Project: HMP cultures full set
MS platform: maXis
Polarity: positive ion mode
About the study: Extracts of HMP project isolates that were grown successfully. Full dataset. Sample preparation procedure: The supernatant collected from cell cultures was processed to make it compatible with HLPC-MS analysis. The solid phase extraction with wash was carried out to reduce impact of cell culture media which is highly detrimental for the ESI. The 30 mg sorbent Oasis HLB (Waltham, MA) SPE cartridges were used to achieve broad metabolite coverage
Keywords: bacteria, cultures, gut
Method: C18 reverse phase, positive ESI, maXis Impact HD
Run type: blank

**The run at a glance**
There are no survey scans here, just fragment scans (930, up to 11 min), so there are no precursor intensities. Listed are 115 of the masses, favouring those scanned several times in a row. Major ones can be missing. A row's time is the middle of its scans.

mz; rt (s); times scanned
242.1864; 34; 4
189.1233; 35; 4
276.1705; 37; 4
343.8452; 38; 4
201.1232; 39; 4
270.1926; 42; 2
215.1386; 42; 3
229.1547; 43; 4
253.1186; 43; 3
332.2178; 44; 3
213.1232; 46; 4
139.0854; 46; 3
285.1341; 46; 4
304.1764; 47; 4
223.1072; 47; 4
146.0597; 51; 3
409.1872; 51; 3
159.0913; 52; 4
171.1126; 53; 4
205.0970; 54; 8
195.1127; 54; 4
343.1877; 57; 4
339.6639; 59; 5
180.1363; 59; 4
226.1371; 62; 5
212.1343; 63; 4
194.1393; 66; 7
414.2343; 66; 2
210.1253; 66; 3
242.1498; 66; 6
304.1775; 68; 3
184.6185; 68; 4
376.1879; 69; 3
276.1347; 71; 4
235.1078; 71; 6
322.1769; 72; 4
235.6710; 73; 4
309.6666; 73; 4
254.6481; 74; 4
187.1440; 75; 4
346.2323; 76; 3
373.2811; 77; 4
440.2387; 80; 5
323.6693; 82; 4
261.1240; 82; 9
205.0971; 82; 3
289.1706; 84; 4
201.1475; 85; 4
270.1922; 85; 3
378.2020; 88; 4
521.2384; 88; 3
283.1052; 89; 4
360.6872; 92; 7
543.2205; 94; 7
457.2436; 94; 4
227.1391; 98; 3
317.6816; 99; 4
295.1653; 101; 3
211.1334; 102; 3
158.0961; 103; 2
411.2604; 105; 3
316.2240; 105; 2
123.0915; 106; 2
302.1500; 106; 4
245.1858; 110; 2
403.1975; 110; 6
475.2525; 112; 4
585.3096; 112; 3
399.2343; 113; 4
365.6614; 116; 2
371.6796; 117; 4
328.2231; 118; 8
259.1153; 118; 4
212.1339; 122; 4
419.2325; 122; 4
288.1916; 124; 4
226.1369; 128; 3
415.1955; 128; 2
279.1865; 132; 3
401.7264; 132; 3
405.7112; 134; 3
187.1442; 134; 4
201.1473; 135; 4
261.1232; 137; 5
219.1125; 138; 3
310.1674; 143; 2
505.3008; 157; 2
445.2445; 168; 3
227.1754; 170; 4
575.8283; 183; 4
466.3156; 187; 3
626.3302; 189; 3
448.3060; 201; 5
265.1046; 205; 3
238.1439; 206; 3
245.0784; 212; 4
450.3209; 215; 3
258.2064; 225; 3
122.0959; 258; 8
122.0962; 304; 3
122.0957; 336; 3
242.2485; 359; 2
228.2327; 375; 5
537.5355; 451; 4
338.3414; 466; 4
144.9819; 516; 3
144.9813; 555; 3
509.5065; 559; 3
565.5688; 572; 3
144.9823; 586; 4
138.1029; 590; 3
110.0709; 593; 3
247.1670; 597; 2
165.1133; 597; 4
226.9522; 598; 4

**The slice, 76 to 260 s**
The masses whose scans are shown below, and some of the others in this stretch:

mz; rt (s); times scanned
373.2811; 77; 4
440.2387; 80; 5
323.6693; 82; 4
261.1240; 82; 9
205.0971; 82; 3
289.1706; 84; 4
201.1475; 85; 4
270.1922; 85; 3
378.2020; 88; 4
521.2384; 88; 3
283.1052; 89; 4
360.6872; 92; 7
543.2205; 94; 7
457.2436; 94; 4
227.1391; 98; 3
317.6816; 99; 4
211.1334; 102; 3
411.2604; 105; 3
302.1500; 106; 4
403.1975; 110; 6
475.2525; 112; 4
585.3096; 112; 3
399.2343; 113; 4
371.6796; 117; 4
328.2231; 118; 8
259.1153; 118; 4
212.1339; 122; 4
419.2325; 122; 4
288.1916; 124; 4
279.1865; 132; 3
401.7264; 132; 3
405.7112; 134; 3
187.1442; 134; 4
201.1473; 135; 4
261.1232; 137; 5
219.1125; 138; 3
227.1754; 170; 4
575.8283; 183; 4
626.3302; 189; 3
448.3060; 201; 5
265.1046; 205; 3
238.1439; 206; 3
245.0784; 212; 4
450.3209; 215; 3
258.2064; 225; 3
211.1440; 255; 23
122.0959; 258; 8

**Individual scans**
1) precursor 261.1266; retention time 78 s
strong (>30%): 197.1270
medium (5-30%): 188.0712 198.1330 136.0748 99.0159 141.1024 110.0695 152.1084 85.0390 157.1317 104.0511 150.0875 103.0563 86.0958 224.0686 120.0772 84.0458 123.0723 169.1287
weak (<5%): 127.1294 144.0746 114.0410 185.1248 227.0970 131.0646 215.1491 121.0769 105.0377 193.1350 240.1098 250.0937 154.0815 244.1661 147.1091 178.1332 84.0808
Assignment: Best ion formula, uncertain: C11H21N2O3S+. Estimated probability 0.55. Likely class: Carboxylic acids and derivatives.
Peak assignments: 85.0390: C3H5N2O+; 86.0958: C5H12N+; 103.0563: C5H11S+; 136.0748: C8H10NO+; 141.1024: C7H13N2O+; 197.1270: C10H17N2O2+ (CH4OS lost)

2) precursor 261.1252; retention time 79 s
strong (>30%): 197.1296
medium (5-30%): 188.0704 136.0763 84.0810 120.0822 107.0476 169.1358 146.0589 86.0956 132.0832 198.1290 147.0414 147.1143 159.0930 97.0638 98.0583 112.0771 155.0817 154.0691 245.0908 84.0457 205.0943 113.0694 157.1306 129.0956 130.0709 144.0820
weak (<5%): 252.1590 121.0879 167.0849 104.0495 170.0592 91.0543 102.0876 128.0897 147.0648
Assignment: Best ion formula, uncertain: C11H21N2O3S+. A better scan would help confirm this.

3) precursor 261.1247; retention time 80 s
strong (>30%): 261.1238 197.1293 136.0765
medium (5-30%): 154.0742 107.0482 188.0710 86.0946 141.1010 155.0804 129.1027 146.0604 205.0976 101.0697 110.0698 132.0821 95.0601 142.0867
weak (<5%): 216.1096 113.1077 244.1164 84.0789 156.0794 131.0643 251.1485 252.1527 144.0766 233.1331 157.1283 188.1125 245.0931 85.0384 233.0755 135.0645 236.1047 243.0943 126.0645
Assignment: By mass alone: 155.0804 C7H11N2O2+, 95.0601 C5H7N2+.

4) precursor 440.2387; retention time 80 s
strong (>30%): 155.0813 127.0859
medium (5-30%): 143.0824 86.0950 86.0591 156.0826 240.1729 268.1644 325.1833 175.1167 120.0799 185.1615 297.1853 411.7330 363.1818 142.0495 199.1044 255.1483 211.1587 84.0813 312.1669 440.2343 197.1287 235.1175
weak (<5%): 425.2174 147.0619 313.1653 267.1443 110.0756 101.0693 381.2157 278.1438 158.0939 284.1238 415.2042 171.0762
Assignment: By mass alone: 155.0813 C7H11N2O2+, 142.0495 C6H8NO3+, 127.0859 C6H11N2O+, 86.0591 C4H8NO+. Formula candidates: C21H34N3O7+, score 0.11.

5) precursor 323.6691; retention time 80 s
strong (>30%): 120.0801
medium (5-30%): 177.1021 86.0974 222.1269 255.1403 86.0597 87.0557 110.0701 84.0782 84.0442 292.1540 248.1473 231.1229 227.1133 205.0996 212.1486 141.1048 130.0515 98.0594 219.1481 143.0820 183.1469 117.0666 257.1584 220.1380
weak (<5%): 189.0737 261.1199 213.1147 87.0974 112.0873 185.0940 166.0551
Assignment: By mass alone: 98.0594 C5H8NO+, 86.0597 C4H8NO+, 84.0442 C4H6NO+.

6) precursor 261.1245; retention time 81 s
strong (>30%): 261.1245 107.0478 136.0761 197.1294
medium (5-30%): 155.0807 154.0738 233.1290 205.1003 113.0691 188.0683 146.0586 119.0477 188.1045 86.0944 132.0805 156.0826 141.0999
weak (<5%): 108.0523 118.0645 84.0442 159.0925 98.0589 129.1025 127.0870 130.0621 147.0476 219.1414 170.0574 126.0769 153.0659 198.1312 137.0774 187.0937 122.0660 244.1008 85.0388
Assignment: Mass differences fit CO to 233.1290. By mass alone: 155.0807 C7H11N2O2+, 132.0805 C9H10N+, 118.0645 C8H8N+, 84.0442 C4H6NO+.

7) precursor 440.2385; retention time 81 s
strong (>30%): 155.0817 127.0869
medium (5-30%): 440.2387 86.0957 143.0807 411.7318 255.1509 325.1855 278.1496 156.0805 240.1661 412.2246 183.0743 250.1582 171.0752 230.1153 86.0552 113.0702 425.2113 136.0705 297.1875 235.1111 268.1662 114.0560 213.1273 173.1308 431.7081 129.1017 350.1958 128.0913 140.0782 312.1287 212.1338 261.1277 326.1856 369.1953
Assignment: By mass alone: 171.0752 C7H11N2O3+, 156.0805 C11H10N+, 143.0807 C6H11N2O2+, 129.1017 C6H13N2O+, 113.0702 C5H9N2O+, 86.0957 C5H12N+.

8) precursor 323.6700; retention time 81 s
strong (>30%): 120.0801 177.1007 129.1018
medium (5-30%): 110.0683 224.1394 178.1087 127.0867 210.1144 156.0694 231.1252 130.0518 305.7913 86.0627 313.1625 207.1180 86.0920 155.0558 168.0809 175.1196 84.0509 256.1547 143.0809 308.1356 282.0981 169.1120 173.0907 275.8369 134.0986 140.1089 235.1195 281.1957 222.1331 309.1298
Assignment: Unknown.

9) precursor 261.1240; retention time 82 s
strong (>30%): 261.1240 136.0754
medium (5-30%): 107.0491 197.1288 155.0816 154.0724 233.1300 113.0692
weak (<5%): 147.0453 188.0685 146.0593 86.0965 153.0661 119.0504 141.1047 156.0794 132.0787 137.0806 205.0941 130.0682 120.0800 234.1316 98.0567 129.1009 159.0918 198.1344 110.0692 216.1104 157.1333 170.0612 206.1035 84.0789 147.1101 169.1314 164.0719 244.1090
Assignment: By mass alone: 136.0754 C8H10NO+, 107.0491 C7H7O+, 86.0965 C5H12N+.

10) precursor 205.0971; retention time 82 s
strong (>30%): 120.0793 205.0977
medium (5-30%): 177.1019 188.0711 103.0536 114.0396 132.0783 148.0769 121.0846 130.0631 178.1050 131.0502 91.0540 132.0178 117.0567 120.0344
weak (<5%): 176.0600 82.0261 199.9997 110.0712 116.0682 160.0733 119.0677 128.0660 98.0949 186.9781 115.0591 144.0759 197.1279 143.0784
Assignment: Ion formula C11H13N2O2+; adduct and structure open. A better scan would help confirm this.

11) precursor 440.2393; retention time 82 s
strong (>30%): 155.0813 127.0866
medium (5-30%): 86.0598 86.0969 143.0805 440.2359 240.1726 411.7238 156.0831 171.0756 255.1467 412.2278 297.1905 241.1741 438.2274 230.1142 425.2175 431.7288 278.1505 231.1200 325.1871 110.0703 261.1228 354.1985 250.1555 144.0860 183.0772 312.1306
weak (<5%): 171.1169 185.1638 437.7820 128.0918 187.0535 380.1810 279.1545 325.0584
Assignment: By mass alone: 171.0756 C7H11N2O3+, 155.0813 C7H11N2O2+, 143.0805 C6H11N2O2+, 127.0866 C6H11N2O+, 110.0703 C5H8N3+, 86.0598 C4H8NO+.

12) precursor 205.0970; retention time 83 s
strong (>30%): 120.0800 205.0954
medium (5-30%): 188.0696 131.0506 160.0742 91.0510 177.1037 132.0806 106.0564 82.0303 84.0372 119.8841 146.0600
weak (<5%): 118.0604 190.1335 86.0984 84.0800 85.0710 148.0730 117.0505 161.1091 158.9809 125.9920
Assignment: Tentatively O=C1CNC(=O)C(Cc2ccccc2)N1 or a related isomer (C11H12N2O2, [M+H]+). A better scan would help confirm this. Estimated probability 0.53.
Peak assignments: 84.0800: C5H10N+; 132.0806: C9H10N+ (C2H3NO2 lost); 146.0600: C9H8NO+ (C2H5NO lost); 160.0742: C10H10NO+ (CH3NO lost); 188.0696: C11H10NO2+ (NH3 lost); 205.0954: C11H13N2O2+ precursor

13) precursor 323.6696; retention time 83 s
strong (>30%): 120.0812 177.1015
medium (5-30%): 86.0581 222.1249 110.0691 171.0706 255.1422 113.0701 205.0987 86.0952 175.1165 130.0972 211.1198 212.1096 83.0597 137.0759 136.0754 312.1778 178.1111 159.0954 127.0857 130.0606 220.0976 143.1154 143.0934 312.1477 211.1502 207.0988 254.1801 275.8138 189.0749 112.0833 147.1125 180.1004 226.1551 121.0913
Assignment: By mass alone: 113.0701 C5H9N2O+, 83.0597 C4H7N2+.

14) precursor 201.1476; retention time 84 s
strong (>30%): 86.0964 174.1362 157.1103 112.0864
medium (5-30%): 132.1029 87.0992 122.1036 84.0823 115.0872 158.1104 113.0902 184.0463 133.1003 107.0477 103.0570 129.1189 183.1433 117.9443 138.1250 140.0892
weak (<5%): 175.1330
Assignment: Mass differences fit HCN to 174.1362.

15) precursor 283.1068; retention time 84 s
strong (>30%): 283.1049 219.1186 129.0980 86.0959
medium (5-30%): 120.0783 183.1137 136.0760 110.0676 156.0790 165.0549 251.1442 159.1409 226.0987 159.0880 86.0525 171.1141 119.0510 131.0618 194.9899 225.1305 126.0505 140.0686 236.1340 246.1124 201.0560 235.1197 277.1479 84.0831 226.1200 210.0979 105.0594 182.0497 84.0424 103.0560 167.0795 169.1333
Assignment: By mass alone: 169.1333 C9H17N2O+, 86.0959 C5H12N+.

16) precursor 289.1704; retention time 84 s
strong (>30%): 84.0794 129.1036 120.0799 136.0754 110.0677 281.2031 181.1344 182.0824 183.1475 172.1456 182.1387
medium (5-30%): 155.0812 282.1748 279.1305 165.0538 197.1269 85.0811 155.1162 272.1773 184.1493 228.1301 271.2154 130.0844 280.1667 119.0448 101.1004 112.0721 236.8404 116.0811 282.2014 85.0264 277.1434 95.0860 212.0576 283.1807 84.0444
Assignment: By mass alone: 155.0812 C7H11N2O2+, 116.0811 C4H10N3O+, 84.0444 C4H6NO+.

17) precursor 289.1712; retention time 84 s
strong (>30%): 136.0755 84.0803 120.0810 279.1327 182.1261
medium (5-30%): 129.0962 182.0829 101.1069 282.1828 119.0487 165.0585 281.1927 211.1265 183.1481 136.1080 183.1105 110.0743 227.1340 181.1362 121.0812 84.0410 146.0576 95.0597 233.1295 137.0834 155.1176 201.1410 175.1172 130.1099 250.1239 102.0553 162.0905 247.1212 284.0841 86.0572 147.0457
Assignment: By mass alone: 101.1069 C5H13N2+, 95.0597 C5H7N2+, 84.0803 C5H10N+.

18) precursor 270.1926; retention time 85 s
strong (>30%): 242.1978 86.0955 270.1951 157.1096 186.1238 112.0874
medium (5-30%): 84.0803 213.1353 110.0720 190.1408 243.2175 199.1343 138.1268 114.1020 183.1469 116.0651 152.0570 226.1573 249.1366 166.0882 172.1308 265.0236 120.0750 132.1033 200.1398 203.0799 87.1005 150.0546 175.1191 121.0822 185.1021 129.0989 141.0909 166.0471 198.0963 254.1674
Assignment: Mass differences fit CO to 242.1978. By mass alone: 138.1268 C9H16N+, 114.1020 C5H12N3+, 86.0955 C5H12N+, 84.0803 C5H10N+.

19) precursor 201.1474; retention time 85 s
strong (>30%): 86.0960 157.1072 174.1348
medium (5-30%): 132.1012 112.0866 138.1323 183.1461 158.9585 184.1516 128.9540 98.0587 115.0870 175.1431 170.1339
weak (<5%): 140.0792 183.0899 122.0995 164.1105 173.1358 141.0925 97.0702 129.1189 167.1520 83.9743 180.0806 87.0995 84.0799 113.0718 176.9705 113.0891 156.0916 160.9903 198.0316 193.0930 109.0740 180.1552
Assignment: By mass alone: 132.1012 C6H14NO2+, 112.0866 C5H10N3+.

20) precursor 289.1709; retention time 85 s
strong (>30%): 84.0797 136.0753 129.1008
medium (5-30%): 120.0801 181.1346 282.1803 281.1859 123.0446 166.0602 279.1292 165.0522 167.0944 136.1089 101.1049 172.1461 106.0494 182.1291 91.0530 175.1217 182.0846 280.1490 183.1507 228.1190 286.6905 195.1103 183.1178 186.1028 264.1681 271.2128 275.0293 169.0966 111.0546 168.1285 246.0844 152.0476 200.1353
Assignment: Not annotated.

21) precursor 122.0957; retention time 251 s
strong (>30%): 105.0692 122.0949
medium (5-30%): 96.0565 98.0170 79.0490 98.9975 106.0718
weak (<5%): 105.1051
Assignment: Ion formula C8H12N+; adduct and structure open. A better scan would help confirm this. Estimated probability 0.92.
Peak assignments: 105.0692: C8H9+ (NH3 lost); 122.0949: C8H12N+ precursor

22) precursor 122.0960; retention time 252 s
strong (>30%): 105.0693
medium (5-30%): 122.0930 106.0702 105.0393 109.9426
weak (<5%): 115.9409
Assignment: Best ion formula, uncertain: C8H12N+. Estimated probability 0.89.
Peak assignments: 105.0693: C8H9+ (NH3 lost)

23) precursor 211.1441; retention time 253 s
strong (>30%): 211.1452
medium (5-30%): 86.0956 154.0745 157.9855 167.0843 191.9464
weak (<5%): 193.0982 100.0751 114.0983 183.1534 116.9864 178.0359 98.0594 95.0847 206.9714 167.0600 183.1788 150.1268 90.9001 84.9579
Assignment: By mass alone: 150.1268 C10H16N+, 100.0751 C5H10NO+, 98.0594 C5H8NO+, 95.0847 C7H11+, 86.0956 C5H12N+.

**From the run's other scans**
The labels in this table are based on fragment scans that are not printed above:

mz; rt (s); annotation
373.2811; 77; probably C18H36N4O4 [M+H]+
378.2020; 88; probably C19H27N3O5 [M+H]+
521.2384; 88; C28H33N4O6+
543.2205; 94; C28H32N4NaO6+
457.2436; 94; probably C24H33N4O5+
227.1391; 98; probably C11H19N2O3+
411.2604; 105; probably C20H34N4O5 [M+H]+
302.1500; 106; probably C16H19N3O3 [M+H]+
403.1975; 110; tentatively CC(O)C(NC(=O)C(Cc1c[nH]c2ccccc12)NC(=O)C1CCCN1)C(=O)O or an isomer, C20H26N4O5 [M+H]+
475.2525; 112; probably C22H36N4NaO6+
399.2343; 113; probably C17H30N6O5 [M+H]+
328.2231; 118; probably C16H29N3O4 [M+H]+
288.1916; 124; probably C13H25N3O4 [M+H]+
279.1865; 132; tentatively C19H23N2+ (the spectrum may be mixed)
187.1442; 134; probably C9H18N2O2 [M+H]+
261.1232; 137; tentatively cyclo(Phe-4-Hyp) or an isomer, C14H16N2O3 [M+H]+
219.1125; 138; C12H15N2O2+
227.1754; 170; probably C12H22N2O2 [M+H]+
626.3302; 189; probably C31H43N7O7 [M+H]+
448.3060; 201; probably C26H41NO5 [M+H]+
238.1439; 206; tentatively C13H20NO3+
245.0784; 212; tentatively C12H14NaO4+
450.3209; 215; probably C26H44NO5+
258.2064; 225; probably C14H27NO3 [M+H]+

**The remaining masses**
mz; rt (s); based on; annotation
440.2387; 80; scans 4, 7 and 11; unlabelled
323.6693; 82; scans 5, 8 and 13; unlabelled
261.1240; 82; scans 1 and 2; tentatively C11H21N2O3S+
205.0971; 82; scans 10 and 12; tentatively O=C1CNC(=O)C(Cc2ccccc2)N1 or an isomer, C11H12N2O2 [M+H]+
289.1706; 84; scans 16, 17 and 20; unlabelled
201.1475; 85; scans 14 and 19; unlabelled
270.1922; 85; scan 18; unlabelled
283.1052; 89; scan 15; unlabelled
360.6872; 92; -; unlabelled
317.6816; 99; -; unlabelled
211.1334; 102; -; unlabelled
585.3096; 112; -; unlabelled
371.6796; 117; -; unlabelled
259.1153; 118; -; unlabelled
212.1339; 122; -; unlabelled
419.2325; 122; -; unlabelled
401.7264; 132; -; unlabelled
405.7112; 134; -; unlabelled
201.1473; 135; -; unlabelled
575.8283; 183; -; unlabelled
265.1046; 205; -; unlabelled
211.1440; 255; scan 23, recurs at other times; unlabelled (perhaps background, or a peak's tail)
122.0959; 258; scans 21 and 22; probably C8H12N+